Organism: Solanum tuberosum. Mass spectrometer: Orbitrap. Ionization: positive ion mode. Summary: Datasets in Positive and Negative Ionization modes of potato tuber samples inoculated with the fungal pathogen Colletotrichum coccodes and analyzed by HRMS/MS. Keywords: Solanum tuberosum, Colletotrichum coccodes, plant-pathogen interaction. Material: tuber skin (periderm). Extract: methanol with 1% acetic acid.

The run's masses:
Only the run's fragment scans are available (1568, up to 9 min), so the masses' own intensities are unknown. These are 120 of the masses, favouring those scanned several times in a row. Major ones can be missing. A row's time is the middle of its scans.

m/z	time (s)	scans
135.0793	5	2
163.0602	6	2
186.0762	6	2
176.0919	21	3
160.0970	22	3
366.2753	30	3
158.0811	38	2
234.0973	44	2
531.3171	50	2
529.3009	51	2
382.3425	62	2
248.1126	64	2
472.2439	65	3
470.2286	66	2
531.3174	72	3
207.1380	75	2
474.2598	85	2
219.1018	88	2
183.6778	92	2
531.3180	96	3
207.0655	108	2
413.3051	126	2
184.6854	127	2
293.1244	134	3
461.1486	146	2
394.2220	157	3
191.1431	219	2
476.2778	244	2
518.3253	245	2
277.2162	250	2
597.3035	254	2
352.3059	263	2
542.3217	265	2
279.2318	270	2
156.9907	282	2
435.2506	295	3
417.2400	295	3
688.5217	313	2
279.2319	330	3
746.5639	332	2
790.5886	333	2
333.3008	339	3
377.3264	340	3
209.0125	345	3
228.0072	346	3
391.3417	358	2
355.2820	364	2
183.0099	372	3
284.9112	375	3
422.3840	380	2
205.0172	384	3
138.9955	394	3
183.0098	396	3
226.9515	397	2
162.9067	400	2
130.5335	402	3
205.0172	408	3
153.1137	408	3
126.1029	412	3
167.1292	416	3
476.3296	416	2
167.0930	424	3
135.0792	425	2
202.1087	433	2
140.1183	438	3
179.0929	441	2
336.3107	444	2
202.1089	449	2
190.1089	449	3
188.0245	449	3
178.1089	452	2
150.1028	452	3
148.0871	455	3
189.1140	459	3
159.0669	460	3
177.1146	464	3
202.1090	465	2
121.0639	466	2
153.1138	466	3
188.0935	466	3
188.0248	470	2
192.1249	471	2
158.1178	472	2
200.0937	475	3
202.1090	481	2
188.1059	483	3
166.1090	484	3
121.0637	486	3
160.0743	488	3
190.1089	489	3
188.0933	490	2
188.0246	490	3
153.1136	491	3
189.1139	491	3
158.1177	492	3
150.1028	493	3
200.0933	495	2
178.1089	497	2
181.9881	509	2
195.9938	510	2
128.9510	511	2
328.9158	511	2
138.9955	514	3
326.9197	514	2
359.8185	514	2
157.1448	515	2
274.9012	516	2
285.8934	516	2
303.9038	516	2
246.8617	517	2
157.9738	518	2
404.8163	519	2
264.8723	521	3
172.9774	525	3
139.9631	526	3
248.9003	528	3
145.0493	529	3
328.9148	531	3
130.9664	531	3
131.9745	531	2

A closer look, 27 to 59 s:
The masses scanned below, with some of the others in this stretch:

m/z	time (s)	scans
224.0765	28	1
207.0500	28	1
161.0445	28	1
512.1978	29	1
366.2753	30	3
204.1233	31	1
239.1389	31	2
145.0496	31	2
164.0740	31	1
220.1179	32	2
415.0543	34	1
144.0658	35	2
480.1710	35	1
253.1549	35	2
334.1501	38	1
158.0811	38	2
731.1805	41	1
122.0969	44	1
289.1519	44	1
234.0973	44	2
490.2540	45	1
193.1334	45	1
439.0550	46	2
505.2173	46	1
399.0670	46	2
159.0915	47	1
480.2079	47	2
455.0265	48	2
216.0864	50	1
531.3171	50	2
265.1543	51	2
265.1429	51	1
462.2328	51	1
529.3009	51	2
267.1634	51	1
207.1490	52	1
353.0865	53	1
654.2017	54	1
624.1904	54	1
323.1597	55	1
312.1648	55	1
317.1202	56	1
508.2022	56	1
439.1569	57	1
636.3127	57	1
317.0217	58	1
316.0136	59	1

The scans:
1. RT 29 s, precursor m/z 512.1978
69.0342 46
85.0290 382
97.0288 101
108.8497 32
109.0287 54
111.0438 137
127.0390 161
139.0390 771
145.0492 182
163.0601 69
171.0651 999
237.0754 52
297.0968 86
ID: Ion C20H34NO14+, likely [M+NH4]+ of C20H30O14; structure open. Likely class: Organooxygen compounds.
Peak formulas, by exact mass: 69.0342: C4H5O+; 85.0290: C4H5O2+; 97.0288: C5H5O2+; 109.0287: C6H5O2+; 111.0438: C6H7O2+; 127.0390: C6H7O3+; 139.0390: C7H7O3+; 145.0492: C6H9O4+; 163.0601: C6H11O5+; 171.0651: C8H11O4+; 237.0754: C12H13O5+

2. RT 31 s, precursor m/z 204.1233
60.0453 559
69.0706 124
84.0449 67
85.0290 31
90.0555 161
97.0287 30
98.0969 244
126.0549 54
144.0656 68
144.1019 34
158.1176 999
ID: Composition C9H18NO4+; not identified further. Likely class: Carboxylic acids and derivatives.
Peak formulas, by exact mass: 60.0453: C2H6NO+ loss of C7H12O3; 69.0706: C5H9+ loss of C4H9NO4; 84.0449: C4H6NO+ loss of C5H12O3; 90.0555: C3H8NO2+ loss of C6H10O2; 98.0969: C6H12N+ loss of C3H6O4; 126.0549: C6H8NO2+; 144.0656: C6H10NO3+ loss of C3H8O; 158.1176: C8H16NO2+ loss of CH2O2

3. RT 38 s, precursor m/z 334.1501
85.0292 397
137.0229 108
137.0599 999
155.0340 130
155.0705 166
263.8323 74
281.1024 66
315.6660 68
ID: [M+NH4]+ of C14H20O8; probably 2-Hydroxy-4-(2-hydroxyethyl)phenyl-beta-D-glucopyranoside, OCCc1ccc(OC2OC(CO)C(O)C(O)C2O)c(O)c1 or a near isomer.
Peak formulas, by exact mass: 85.0292: C4H5O2+; 137.0229: C7H5O3+; 137.0599: C8H9O2+ loss of C6H15NO6; 155.0340: C7H7O4+ loss of C7H17NO4; 155.0705: C8H11O3+ loss of C6H13NO5; 281.1024: C14H17O6+ loss of 2 H2O + NH3
Candidates for C14H20O8 [M+NH4]+, with the chance of each: 2-Hydroxy-4-(2-hydroxyethyl)phenyl-beta-D-glucopyranoside, OCCc1ccc(OC2OC(CO)C(O)C(O)C2O)c(O)c1 (0.11); Hydroxytyrosol 1-O-glucoside, OCC1OC(OCCc2ccc(O)c(O)c2)C(O)C(O)C1O (0.08); Cimidahurinine, OCCc1ccc(O)c(OC2OC(CO)C(O)C(O)C2O)c1 (0.05); none of these (0.76)

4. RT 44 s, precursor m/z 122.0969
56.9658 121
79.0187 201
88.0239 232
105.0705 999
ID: Composition C8H12N+; not identified further.
Peak formulas, by exact mass: 105.0705: C8H9+ loss of NH3

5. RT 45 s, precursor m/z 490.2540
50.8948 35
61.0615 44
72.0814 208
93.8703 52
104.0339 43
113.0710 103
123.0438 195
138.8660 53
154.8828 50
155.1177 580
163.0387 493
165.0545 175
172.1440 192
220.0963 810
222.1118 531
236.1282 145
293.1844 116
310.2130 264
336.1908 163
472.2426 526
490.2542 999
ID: Ion C25H36N3O7+, likely [M+H]+ of C25H35N3O7; structure open.
Peak formulas, by exact mass: 72.0814: C4H10N+; 104.0339: C3H6NO3+; 113.0710: C5H9N2O+; 123.0438: C7H7O2+; 155.1177: C8H15N2O+; 163.0387: C9H7O3+; 165.0545: C9H9O3+; 172.1440: C8H18N3O+; 220.0963: C12H14NO3+; 236.1282: C13H18NO3+; 310.2130: C16H28N3O3+ loss of C9H8O4; 490.2542: precursor
Candidates for C25H35N3O7 [M+H]+, with the chance of each: O=C(CCc1ccc(O)c(O)c1)NCCCCNCCCNC(=O)CC(O)c1ccc(O)c(O)c1 (in silico) (0.14); O=C(CCc1ccc(O)c(O)c1)NCCCNCCCCNC(=O)CC(O)c1ccc(O)c(O)c1 (in silico) (0.03); none of these (0.83)

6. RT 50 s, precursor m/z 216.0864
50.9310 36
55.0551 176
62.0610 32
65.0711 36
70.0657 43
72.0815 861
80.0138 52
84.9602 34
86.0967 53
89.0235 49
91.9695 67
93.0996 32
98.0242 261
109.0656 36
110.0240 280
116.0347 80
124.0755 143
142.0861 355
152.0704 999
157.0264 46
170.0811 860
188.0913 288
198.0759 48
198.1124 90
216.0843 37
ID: Composition C9H14NO5+; not identified further.
Peak formulas, by exact mass: 55.0551: C4H7+ loss of C5H7NO5; 70.0657: C4H8N+ loss of C5H6O5; 72.0815: C4H10N+ loss of C5H4O5; 80.0138: C4H2NO+ loss of C5H12O4; 86.0967: C5H12N+ loss of C4H2O5; 89.0235: C3H5O3+ loss of C6H9NO2; 98.0242: C4H4NO2+ loss of C5H10O3; 110.0240: C5H4NO2+ loss of C4H10O3; 116.0347: C4H6NO3+ loss of C5H8O2; 124.0755: C7H10NO+ loss of C2H4O4; 142.0861: C7H12NO2+ loss of C2H2O3; 152.0704: C8H10NO2+ loss of CH2O2 + H2O; 170.0811: C8H12NO3+ loss of CH2O2; 188.0913: C8H14NO4+ loss of CO; 198.0759: C9H12NO4+ loss of H2O

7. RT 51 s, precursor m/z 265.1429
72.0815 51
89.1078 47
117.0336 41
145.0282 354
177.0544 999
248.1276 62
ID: Ion C15H21O4+, likely [M+H]+ of C15H20O4; structure open.
Peak formulas, by exact mass: 117.0336: C8H5O+ loss of C7H16O3; 145.0282: C9H5O2+; 177.0544: C10H9O3+ loss of C5H12O
Candidates for C15H20O4 [M+H]+, with the chance of each: CCC(C)COC(=O)C=Cc1ccc(O)c(OC)c1 (0.09); COc1cc(C=CC(=O)OCCC(C)C)ccc1O (0.06); pentyl 3-(4-hydroxy-3-methoxyphenyl)prop-2-enoate, CCCCCOC(=O)C=Cc1ccc(O)c(OC)c1 (0.03); none of these (0.82)

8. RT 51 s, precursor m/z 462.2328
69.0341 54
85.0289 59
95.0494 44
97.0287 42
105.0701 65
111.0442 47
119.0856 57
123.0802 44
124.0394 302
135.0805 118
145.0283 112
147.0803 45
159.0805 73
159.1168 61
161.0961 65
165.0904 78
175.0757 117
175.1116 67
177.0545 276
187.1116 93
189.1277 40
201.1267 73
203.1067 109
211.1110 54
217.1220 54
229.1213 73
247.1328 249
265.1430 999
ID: Composition C21H36NO10+; not identified further. Likely class: Prenol lipids.
Peak formulas, by exact mass: 69.0341: C4H5O+; 85.0289: C4H5O2+; 95.0494: C6H7O+; 97.0287: C5H5O2+; 105.0701: C8H9+; 111.0442: C6H7O2+; 119.0856: C9H11+; 123.0802: C8H11O+; 135.0805: C9H11O+; 145.0283: C9H5O2+; 147.0803: C10H11O+; 159.0805: C11H11O+; 159.1168: C12H15+; 161.0961: C11H13O+; 165.0904: C10H13O2+; 175.0757: C11H11O2+; 175.1116: C12H15O+; 177.0545: C10H9O3+; 187.1116: C13H15O+; 189.1277: C13H17O+; 203.1067: C13H15O2+; 217.1220: C14H17O2+; 247.1328: C15H19O3+; 265.1430: C15H21O4+ loss of C6H15NO6

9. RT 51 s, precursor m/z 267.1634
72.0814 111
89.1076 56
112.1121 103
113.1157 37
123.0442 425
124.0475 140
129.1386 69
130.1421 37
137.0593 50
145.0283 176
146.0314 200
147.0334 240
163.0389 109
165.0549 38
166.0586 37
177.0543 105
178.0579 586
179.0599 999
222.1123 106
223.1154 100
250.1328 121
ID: Fragments with one fitting formula: 129.1386 C7H17N2+, 112.1121 C7H14N+, 89.1076 C4H13N2+, 72.0814 C4H10N+. No formula scored well. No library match.

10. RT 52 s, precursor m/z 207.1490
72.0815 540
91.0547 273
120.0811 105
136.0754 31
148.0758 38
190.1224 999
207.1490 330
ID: Ion C12H19N2O+, likely [M+H]+ of C12H18N2O; structure open.
Peak formulas, by exact mass: 72.0815: C4H10N+ loss of C8H9NO; 91.0547: C7H7+ loss of C5H12N2O; 120.0811: C8H10N+ loss of C4H9NO; 190.1224: C12H16NO+ loss of NH3; 207.1490: precursor
Candidates for C12H18N2O [M+H]+, with the chance of each: N-(4-aminobutyl)-2-phenylacetamide, NCCCCNC(=O)Cc1ccccc1 (in silico) (0.22); none of these (0.78)

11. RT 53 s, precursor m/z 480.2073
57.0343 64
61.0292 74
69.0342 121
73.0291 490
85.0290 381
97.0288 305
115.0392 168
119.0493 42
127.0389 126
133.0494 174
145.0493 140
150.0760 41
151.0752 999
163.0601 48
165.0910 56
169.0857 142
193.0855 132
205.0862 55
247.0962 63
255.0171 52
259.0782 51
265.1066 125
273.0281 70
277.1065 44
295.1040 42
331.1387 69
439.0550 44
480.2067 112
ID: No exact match. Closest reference: 2-(4-Methoxyphenyl)ethyl 6-O-alpha-L-arabinopyranosyl-beta-D-glucopyranoside, COc1ccc(CCOC2OC(COC3OCC(O)C(O)C3O)C(O)C(O)C2O)cc1 ([M+NH4]+ 464.2126), shifted by +15.9949 (+O). (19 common, 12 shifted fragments) Ion C20H34NO12+, neutral C20H30O12. Likely change: an extra oxygen (hydroxylated or oxidized form). The scaffold is a hypothesis.
Peak formulas, by exact mass: 57.0343: C3H5O+; 61.0292: C2H5O2+; 69.0342: C4H5O+; 73.0291: C3H5O2+; 85.0290: C4H5O2+; 97.0288: C5H5O2+; 115.0392: C5H7O3+; 119.0493: C8H7O+; 127.0389: C6H7O3+; 133.0494: C5H9O4+; 145.0493: C6H9O4+; 150.0760: C5H12NO4+; 151.0752: C9H11O2+; 163.0601: C6H11O5+; 169.0857: C9H13O3+; 193.0855: C11H13O3+; 247.0962: C14H15O4+; 295.1040: C11H19O9+ loss of C9H15NO3; 331.1387: C15H23O8+ loss of C5H11NO4; 480.2067: precursor

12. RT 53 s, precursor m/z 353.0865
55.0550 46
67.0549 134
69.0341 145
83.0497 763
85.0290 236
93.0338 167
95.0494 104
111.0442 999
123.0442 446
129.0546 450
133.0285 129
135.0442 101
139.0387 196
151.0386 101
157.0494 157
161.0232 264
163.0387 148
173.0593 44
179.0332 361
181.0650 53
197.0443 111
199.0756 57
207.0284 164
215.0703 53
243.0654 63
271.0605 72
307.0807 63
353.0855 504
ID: Ion C16H17O9+, likely [M+H]+ of C16H16O9; structure open.
Peak formulas, by exact mass: 55.0550: C4H7+; 67.0549: C5H7+; 69.0341: C4H5O+; 83.0497: C5H7O+; 85.0290: C4H5O2+; 93.0338: C6H5O+; 95.0494: C6H7O+; 111.0442: C6H7O2+; 123.0442: C7H7O2+; 129.0546: C6H9O3+; 133.0285: C8H5O2+; 135.0442: C8H7O2+; 139.0387: C7H7O3+; 151.0386: C8H7O3+; 157.0494: C7H9O4+ loss of C9H8O5; 161.0232: C9H5O3+ loss of C7H12O6; 163.0387: C9H7O3+ loss of C7H10O6; 173.0593: C11H9O2+ loss of C5H8O7; 181.0650: C13H9O+ loss of C3H8O8; 197.0443: C9H9O5+ loss of C7H8O4; 199.0756: C13H11O2+ loss of C3H6O7; 207.0284: C10H7O5+ loss of C6H10O4; 215.0703: C13H11O3+ loss of C3H6O6; 243.0654: C14H11O4+ loss of C2H6O5; 271.0605: C15H11O5+; 307.0807: C15H15O7+ loss of CH2O2; 353.0855: precursor
Candidates for C16H16O9 [M+H]+, with the chance of each: Chlorogenoquinone (Not validated), O=C(C=CC1=CC(=O)C(=O)C=C1)OC1CC(O)(C(=O)O)CC(O)C1O (0.30); none of these (0.70)

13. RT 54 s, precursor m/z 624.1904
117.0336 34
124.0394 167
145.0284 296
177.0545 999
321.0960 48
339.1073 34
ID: Composition C28H34NO15+; not identified further.
Peak formulas, by exact mass: 124.0394: C6H6NO2+; 145.0284: C9H5O2+; 177.0545: C10H9O3+

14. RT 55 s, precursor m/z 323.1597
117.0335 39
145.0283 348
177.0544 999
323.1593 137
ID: Ion C16H23N2O5+, likely [M+H]+ of C16H22N2O5; structure open. Likely class: Cinnamic acids and derivatives.
Peak formulas, by exact mass: 145.0283: C9H5O2+ loss of C7H18N2O3; 177.0544: C10H9O3+ loss of C6H14N2O2; 323.1593: precursor
Candidates for C16H22N2O5 [M+H]+, with the chance of each: Feruloyl lysine, COc1cc(C=CC(=O)NCCCCC(N)C(=O)O)ccc1O (in silico) (0.12); COc1cc(C=CC(=O)NC(CCCCN)C(=O)O)ccc1O (in silico) (0.03); none of these (0.85)

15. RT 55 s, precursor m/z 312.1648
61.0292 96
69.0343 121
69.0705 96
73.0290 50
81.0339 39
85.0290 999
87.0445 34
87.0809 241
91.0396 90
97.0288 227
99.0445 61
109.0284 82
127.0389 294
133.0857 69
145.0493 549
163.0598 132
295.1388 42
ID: Ion C12H26NO8+, likely [M+NH4]+ of C12H22O8; structure open.
Peak formulas, by exact mass: 61.0292: C2H5O2+; 69.0343: C4H5O+; 69.0705: C5H9+; 73.0290: C3H5O2+; 85.0290: C4H5O2+; 87.0809: C5H11O+; 91.0396: C3H7O3+; 97.0288: C5H5O2+; 99.0445: C5H7O2+; 109.0284: C6H5O2+; 127.0389: C6H7O3+; 133.0857: C6H13O3+ loss of C6H13NO5; 145.0493: C6H9O4+; 163.0598: C6H11O5+ loss of C6H15NO3; 295.1388: C12H23O8+ loss of NH3

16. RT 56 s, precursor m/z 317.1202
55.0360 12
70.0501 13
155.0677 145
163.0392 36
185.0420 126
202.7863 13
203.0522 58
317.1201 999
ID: Comes out with scan 15, and the two masses fit one molecule, C12H22O8, as [M+NH4]+ there and [M+Na]+ here. The ion is then C12H22NaO8+.
Peak formulas, by exact mass: 155.0677: C6H12NaO3+ loss of C6H10O5; 163.0392: C9H7O3+; 185.0420: C6H10NaO5+ loss of C6H12O3; 203.0522: C6H12NaO6+ loss of C6H10O2; 317.1201: precursor

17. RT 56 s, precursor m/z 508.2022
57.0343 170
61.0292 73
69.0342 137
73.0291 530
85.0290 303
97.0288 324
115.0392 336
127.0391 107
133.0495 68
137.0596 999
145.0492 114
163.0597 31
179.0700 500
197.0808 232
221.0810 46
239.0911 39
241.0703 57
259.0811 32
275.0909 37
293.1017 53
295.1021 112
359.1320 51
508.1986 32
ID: Ion C21H34NO13+, likely [M+NH4]+ of C21H30O13; structure open. Likely class: Organooxygen compounds.
Peak formulas, by exact mass: 57.0343: C3H5O+; 61.0292: C2H5O2+; 69.0342: C4H5O+; 73.0291: C3H5O2+; 85.0290: C4H5O2+; 97.0288: C5H5O2+; 115.0392: C5H7O3+; 127.0391: C6H7O3+; 133.0495: C5H9O4+; 137.0596: C8H9O2+; 145.0492: C6H9O4+; 179.0700: C10H11O3+; 197.0808: C10H13O4+; 221.0810: C12H13O4+; 241.0703: C11H13O6+; 295.1021: C11H19O9+; 508.1986: precursor
Candidates for C21H30O13 [M+NH4]+, with the chance of each: COc1cc(CCC(=O)O)ccc1OC1OC(COC2OCC(O)C(O)C2O)C(O)C(O)C1O (in silico) (0.10); none of these (0.90)

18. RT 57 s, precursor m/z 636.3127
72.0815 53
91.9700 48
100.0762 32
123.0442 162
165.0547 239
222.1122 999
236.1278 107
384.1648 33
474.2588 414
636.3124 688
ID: [M+H]+ of C31H45N3O11; a weak lead is O=C(CCc1ccc(O)c(O)c1)NCCCCNCCCNC(=O)CCc1ccc(O)c(OC2OC(CO)C(O)C(O)C2O)c1 or something close to it.
Peak formulas, by exact mass: 72.0815: C4H10N+; 123.0442: C7H7O2+; 165.0547: C9H9O3+; 222.1122: C12H16NO3+; 236.1278: C13H18NO3+; 474.2588: C22H38N2O9+•; 636.3124: precursor
Candidates for C31H45N3O11 [M+H]+, with the chance of each: O=C(CCc1ccc(O)c(O)c1)NCCCCNCCCNC(=O)CCc1ccc(O)c(OC2OC(CO)C(O)C(O)C2O)c1 (0.10); none of these (0.90)

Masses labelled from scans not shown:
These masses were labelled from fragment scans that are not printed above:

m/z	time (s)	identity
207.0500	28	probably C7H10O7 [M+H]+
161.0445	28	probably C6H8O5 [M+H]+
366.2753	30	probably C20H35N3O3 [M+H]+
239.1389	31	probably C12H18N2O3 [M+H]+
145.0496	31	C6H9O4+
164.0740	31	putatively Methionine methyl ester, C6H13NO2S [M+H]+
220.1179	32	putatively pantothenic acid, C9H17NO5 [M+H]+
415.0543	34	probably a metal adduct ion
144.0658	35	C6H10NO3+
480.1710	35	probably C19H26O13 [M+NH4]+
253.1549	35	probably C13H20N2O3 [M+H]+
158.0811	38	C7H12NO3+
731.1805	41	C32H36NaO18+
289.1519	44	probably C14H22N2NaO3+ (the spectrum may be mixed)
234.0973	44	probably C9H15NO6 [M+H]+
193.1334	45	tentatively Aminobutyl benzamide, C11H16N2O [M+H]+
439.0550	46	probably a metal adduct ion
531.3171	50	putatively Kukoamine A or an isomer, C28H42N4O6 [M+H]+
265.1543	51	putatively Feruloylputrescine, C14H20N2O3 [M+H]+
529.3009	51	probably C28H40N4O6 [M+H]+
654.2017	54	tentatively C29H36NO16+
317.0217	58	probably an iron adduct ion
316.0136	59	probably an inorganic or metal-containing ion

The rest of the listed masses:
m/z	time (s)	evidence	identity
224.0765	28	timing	probably [M+NH4]+ of the molecule that gives 207.0500 (C7H10O7)
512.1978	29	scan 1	probably C20H30O14 [M+NH4]+
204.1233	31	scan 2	C9H18NO4+
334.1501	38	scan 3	likely 2-Hydroxy-4-(2-hydroxyethyl)phenyl-beta-D-glucopyranoside or an isomer, C14H20O8 [M+NH4]+
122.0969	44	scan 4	C8H12N+
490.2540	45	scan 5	probably C25H35N3O7 [M+H]+
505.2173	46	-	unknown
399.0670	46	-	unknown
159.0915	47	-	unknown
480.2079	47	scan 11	probably C20H30O12 [M+NH4]+
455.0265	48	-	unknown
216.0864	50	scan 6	C9H14NO5+
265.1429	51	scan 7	probably C15H20O4 [M+H]+
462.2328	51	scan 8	C21H36NO10+
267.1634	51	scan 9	unknown
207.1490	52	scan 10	probably C12H18N2O [M+H]+
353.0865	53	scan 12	probably C16H16O9 [M+H]+
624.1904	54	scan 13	C28H34NO15+
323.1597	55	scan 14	probably C16H22N2O5 [M+H]+
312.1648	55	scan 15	probably C12H22O8 [M+NH4]+
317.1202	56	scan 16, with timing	probably [M+Na]+ of the molecule that gives 312.1648 (C12H22O8)
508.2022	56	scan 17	probably C21H30O13 [M+NH4]+
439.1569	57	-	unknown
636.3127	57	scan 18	tentatively O=C(CCc1ccc(O)c(O)c1)NCCCCNCCCNC(=O)CCc1ccc(O)c(OC2OC(CO)C(O)C(O)C2O)c1 or an isomer, C31H45N3O11 [M+H]+

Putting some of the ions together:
- At 28 s, 2 masses probably come from one molecule, C7H10O7: 207.0500 [M+H]+ and 224.0765 [M+NH4]+.
- At 55 s, 2 masses probably come from one molecule, C12H22O8: 312.1648 [M+NH4]+ and 317.1202 [M+Na]+.